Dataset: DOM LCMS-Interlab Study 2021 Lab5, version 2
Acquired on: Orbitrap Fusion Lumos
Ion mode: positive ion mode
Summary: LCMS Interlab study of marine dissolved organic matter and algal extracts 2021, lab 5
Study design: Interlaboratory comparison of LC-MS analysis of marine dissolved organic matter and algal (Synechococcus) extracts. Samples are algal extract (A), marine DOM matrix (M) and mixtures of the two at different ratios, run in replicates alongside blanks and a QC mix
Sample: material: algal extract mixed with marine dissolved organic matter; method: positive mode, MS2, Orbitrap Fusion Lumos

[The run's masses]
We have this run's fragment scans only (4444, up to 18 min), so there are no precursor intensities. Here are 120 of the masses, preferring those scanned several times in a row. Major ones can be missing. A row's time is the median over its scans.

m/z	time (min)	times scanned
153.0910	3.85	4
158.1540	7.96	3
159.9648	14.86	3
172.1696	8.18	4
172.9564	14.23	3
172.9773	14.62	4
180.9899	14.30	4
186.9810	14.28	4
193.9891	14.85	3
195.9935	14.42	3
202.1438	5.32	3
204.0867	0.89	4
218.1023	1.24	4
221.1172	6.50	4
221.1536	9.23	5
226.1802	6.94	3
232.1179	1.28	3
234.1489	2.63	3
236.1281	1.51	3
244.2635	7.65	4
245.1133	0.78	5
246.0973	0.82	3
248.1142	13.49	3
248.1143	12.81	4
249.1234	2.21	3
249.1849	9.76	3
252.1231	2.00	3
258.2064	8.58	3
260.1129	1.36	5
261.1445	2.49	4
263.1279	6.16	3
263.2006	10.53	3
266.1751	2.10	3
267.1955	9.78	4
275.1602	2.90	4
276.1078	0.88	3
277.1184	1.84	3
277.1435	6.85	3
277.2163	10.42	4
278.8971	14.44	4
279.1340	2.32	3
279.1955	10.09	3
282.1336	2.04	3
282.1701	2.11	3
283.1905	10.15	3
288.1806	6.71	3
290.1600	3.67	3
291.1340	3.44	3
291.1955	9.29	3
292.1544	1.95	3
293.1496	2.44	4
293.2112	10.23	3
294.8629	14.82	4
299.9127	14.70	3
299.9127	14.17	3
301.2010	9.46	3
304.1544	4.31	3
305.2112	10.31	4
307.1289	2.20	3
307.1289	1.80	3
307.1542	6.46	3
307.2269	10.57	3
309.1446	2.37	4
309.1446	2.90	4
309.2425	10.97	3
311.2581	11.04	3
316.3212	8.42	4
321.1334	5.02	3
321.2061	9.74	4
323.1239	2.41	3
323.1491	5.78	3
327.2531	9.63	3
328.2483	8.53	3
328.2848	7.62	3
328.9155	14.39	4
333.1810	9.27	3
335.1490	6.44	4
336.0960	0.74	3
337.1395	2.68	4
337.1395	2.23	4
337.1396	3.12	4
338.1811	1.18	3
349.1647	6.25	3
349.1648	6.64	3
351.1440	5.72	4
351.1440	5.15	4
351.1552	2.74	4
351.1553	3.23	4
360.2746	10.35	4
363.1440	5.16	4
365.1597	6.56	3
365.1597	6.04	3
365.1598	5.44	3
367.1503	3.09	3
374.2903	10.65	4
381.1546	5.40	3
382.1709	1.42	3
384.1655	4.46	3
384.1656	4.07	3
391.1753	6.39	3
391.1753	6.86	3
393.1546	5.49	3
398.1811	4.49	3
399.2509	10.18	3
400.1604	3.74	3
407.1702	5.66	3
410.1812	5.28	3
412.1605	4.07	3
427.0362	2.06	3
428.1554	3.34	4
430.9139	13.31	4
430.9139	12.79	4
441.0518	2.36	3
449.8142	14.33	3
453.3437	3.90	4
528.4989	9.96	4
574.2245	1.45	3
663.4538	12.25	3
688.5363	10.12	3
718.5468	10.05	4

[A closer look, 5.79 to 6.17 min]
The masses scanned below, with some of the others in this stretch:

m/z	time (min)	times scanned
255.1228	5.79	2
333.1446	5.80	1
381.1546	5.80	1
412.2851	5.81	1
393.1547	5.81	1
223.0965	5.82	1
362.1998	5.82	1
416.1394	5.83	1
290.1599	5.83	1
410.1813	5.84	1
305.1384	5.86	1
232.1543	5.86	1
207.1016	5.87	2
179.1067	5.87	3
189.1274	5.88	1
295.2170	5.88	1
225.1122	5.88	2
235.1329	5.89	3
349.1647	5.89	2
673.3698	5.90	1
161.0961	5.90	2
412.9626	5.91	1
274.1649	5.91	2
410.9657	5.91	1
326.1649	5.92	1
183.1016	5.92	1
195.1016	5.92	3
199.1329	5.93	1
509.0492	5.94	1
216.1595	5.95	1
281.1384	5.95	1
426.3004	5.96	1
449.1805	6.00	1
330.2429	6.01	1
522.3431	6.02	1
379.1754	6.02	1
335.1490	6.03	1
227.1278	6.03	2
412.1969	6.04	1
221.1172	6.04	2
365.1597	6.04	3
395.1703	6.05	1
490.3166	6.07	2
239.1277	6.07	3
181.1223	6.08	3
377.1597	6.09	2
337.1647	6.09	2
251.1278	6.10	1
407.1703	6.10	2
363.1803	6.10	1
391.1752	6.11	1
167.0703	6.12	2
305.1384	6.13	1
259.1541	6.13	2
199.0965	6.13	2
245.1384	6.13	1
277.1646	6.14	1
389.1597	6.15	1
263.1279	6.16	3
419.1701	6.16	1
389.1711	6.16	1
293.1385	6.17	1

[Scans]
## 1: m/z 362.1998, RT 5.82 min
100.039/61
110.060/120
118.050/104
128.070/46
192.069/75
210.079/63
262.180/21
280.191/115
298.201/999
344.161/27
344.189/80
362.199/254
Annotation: Best formula C17H31NO5S as [M+H]+; not identified further.

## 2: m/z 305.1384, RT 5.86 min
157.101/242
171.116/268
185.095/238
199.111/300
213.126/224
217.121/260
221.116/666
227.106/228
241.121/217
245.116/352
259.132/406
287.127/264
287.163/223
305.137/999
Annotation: Composition C17H21O5+; not identified further. Confidence 1.00.

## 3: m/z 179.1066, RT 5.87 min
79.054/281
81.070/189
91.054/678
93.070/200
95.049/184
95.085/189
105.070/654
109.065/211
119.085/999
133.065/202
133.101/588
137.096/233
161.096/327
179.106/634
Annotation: Composition C11H15O2+; not identified further. Confidence 1.00.

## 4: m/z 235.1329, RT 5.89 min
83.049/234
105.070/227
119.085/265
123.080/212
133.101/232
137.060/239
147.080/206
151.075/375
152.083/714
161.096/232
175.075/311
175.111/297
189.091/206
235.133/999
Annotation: Composition C14H19O3+; not identified further. Confidence 1.00.

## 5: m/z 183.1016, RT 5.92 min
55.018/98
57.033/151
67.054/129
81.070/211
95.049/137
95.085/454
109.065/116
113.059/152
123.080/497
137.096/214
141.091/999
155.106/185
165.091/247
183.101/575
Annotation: Composition C10H15O3+; not identified further. Confidence 1.00.

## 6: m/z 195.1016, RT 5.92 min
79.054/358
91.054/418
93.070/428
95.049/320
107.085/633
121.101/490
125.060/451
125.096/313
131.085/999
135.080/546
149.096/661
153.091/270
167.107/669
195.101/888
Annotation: Composition C11H15O3+; not identified further. Confidence 1.00.

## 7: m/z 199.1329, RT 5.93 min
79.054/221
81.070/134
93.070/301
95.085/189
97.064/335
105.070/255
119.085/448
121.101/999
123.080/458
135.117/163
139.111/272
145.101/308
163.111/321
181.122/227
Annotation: Level 3: related to the [M+H]+ ion of 3-hydroxy-8-undecenoic acid, CCC=CCCCCC(O)CC(=O)O, with -H2 (-2.0157 Da). (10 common, 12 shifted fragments) Likely C11H18O3, observed as [M+H]+. The link is tentative.

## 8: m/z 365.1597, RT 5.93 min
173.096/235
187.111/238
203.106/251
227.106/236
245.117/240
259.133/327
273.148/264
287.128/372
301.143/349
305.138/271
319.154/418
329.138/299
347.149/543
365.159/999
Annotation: Likely formula C19H24O7 ([M+H]+, ion C19H25O7+). Confidence 0.94.

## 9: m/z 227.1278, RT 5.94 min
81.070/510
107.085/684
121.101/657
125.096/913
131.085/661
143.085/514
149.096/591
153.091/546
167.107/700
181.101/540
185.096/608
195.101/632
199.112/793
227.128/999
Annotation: Composition C12H19O4+; not identified further. Confidence 0.99.

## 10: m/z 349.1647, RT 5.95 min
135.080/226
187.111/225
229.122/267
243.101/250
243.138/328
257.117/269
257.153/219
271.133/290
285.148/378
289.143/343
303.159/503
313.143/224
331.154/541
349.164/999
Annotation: Composition C19H25O6+; not identified further. Confidence 1.00.

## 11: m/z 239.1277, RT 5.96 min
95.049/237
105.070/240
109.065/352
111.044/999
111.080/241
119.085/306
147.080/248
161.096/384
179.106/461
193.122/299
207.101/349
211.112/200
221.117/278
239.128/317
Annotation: Composition C13H19O4+; not identified further. Confidence 1.00.

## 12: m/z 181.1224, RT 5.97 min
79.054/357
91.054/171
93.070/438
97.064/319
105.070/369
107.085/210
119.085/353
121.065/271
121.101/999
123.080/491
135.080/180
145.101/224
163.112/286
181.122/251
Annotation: Composition C11H17O2+; not identified further. Possibly formed in the source. Confidence 1.00.

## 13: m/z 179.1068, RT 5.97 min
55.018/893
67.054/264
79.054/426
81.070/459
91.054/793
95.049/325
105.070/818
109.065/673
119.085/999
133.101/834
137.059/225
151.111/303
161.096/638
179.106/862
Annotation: Composition C11H15O2+; not identified further. Possibly formed in the source. Confidence 1.00.

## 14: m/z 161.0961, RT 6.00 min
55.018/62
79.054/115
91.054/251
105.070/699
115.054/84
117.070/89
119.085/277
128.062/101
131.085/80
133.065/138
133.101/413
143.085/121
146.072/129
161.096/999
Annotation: Composition C11H13O+; not identified further. Confidence 1.00.

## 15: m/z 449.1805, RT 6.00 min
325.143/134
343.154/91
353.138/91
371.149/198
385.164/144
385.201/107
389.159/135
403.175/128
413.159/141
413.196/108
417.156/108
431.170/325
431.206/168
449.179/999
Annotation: Composition C23H29O9+; not identified further. Confidence 0.99.

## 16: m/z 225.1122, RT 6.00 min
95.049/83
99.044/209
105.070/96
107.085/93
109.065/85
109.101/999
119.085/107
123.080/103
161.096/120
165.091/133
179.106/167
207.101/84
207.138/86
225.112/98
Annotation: Composition C12H17O4+; not identified further. Confidence 1.00.

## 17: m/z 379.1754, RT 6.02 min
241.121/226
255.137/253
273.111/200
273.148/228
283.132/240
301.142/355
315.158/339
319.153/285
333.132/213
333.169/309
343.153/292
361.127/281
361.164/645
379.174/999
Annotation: Likely formula C20H26O7 ([M+H]+, ion C20H27O7+). Confidence 0.96.

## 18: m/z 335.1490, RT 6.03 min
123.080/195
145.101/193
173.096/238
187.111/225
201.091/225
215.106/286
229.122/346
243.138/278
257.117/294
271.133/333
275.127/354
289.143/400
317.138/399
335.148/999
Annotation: Composition C18H23O6+; not identified further. Confidence 1.00.

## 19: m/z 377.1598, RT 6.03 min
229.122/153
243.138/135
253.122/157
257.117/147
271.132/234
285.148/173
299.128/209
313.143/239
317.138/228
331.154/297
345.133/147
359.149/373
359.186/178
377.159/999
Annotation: Composition C20H25O7+; not identified further. Confidence 1.00.

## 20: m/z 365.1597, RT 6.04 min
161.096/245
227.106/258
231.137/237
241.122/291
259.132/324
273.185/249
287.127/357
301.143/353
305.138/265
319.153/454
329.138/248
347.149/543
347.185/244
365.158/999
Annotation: Likely formula C19H24O7 ([M+H]+, ion C19H25O7+). Confidence 0.85.

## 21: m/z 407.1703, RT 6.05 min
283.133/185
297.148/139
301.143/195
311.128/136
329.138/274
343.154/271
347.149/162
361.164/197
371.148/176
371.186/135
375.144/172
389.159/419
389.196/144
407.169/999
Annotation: Likely formula C21H26O8 ([M+H]+, ion C21H27O8+). Confidence 0.72.

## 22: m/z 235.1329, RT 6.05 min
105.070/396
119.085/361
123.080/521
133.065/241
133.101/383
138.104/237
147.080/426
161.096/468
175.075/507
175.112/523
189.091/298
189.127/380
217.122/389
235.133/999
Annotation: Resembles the [M+H-2H2O]+ spectrum of artemisinin (CC1CCC2C(C)C(=O)OC3OC4(C)CCC1C32OO4, m/z 247.1329); the precursor differs by -C. 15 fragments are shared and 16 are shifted. Ion formula C14H19O3+. The formula is firmer than the structure.

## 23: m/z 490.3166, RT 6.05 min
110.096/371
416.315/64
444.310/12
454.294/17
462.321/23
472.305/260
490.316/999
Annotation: Composition C28H44NO6+; not identified further. Confidence 1.00.
Possible structures for C28H43NO6 [M+H]+ (probability): 0.14 Borrelidin, CC1CC(C)CC(C)C(O)C(C#N)=CC=CCC(C2CCCC2C(=O)O)OC(=O)CC(O)C(C)C1; 0.86 none of these

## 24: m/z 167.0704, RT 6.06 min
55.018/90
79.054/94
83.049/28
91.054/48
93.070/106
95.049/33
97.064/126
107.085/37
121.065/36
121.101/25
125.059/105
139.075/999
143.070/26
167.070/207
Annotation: Composition C9H11O3+; not identified further. Confidence 1.00.

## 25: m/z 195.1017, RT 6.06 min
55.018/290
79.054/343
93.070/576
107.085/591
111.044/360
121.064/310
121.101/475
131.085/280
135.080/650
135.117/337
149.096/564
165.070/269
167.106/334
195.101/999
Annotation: Composition C11H15O3+; not identified further. Confidence 1.00.

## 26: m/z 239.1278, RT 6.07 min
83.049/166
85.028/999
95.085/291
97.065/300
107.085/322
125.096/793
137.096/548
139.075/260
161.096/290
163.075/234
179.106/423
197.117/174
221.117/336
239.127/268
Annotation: Likely formula C13H18O4 ([M+H]+, ion C13H19O4+). Confidence 0.96.

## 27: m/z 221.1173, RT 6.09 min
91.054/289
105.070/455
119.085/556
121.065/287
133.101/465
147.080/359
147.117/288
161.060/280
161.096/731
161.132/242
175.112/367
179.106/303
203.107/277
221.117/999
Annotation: Comes out with scan 26, and the two masses fit one molecule, C13H18O4, as [M+H]+ there and [M+H-H2O]+ here. The ion is then C13H17O3+.

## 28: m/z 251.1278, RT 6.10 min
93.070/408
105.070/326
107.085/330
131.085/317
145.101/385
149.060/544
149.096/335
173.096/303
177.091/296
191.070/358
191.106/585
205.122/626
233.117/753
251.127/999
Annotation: Likely formula C14H18O4 ([M+H]+, ion C14H19O4+). Confidence 0.83.

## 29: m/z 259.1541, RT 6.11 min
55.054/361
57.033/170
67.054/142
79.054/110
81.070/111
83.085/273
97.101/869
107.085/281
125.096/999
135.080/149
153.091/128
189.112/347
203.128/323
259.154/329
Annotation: Composition C13H23O5+; not identified further. Confidence 1.00. Likely class: Fatty Acyls.

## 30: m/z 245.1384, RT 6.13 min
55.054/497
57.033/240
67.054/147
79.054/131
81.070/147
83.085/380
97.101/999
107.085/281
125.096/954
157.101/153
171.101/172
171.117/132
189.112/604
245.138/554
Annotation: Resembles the [M+H]+ spectrum of Diethyl 2-methyl-3-oxosuccinate (CCOC(=O)C(=O)C(C)C(=O)OCC, m/z 203.0914); the precursor differs by +C3H6. (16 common, 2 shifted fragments) Ion C12H21O5+, neutral C12H20O5. The formula is firmer than the structure.

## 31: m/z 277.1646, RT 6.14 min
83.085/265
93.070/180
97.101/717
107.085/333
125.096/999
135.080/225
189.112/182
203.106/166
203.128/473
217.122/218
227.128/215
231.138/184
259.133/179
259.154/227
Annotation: Likely formula C13H24O6 ([M+H]+, ion C13H25O6+). Confidence 0.97.
Possible structures for C13H24O6 [M+H]+ (probability): 0.07 9-O-(2,3-dihydroxypropyl) 1-O-methyl nonanedioate, COC(=O)CCCCCCCC(=O)OCC(O)CO (in silico); 0.93 none of these

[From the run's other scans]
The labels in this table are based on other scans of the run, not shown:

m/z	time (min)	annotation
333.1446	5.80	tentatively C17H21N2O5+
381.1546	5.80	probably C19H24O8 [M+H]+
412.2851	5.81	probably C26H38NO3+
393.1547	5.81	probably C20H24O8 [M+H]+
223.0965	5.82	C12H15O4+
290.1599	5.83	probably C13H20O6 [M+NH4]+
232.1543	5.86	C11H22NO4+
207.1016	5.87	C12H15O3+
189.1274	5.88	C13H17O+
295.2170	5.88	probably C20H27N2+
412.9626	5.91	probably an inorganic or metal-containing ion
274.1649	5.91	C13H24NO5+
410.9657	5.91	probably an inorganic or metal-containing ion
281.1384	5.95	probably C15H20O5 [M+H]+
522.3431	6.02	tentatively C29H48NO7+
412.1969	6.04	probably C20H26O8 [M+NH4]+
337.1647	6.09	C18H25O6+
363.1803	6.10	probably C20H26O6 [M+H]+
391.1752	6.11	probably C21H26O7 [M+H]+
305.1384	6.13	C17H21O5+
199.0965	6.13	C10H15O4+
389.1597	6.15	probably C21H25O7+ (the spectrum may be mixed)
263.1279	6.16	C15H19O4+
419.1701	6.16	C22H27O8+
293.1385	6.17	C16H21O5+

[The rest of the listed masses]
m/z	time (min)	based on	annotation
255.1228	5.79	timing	probably [M+H-H2O]+ of the molecule that gives 290.1599 (C13H20O6)
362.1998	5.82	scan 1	probably C17H31NO5S [M+H]+
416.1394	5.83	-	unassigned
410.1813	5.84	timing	probably [M+NH4]+ of the molecule that gives 393.1547 (C20H24O8)
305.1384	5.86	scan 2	C17H21O5+
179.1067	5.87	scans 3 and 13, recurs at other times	C11H15O2+ (perhaps background, or a peak's tail)
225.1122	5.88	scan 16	C12H17O4+
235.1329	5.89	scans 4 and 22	C14H19O3+
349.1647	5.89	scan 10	C19H25O6+
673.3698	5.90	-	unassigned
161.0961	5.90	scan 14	C11H13O+
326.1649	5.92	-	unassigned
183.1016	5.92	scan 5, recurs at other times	C10H15O3+ (perhaps background, or a peak's tail)
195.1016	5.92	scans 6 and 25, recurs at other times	C11H15O3+ (perhaps background, or a peak's tail)
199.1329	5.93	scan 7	probably C11H18O3 [M+H]+
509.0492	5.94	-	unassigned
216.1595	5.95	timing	probably [M+NH4]+ of the molecule that gives 199.1329 (C11H18O3)
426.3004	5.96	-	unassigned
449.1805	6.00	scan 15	C23H29O9+
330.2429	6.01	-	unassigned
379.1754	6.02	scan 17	probably C20H26O7 [M+H]+
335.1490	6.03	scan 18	C18H23O6+
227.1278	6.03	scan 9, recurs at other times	C12H19O4+ (perhaps background, or a peak's tail)
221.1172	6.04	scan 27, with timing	probably [M+H-H2O]+ of the molecule that gives 239.1277 (C13H18O4)
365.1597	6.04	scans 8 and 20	probably C19H24O7 [M+H]+
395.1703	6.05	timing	probably [M+H]+ of the molecule that gives 412.1969 (C20H26O8)
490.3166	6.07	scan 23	C28H44NO6+
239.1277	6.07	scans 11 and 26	probably C13H18O4 [M+H]+
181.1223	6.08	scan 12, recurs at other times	C11H17O2+ (perhaps background, or a peak's tail)
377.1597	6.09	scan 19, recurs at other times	C20H25O7+ (perhaps background, or a peak's tail)
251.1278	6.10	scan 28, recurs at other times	probably C14H18O4 [M+H]+ (perhaps background, or a peak's tail)
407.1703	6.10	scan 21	probably C21H26O8 [M+H]+
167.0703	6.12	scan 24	C9H11O3+
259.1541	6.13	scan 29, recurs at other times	C13H23O5+ (perhaps background, or a peak's tail)
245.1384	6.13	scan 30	probably C12H20O5 [M+H]+
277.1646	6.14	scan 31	probably C13H24O6 [M+H]+
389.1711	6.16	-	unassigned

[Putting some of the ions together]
- At 5.81 min, 2 masses probably come from one molecule, C20H24O8: 393.1547 [M+H]+ and 410.1813 [M+NH4]+.
- At 5.83 min, 2 masses probably come from one molecule, C13H20O6: 290.1599 [M+NH4]+ and 255.1228 [M+H-H2O]+.
- At 5.93 min, 2 masses probably come from one molecule, C11H18O3: 199.1329 [M+H]+ and 216.1595 [M+NH4]+.
- At 6.04 min, 2 masses probably come from one molecule, C20H26O8: 412.1969 [M+NH4]+ and 395.1703 [M+H]+.
- At 6.07 min, 2 masses probably come from one molecule, C13H18O4: 239.1277 [M+H]+ and 221.1172 [M+H-H2O]+.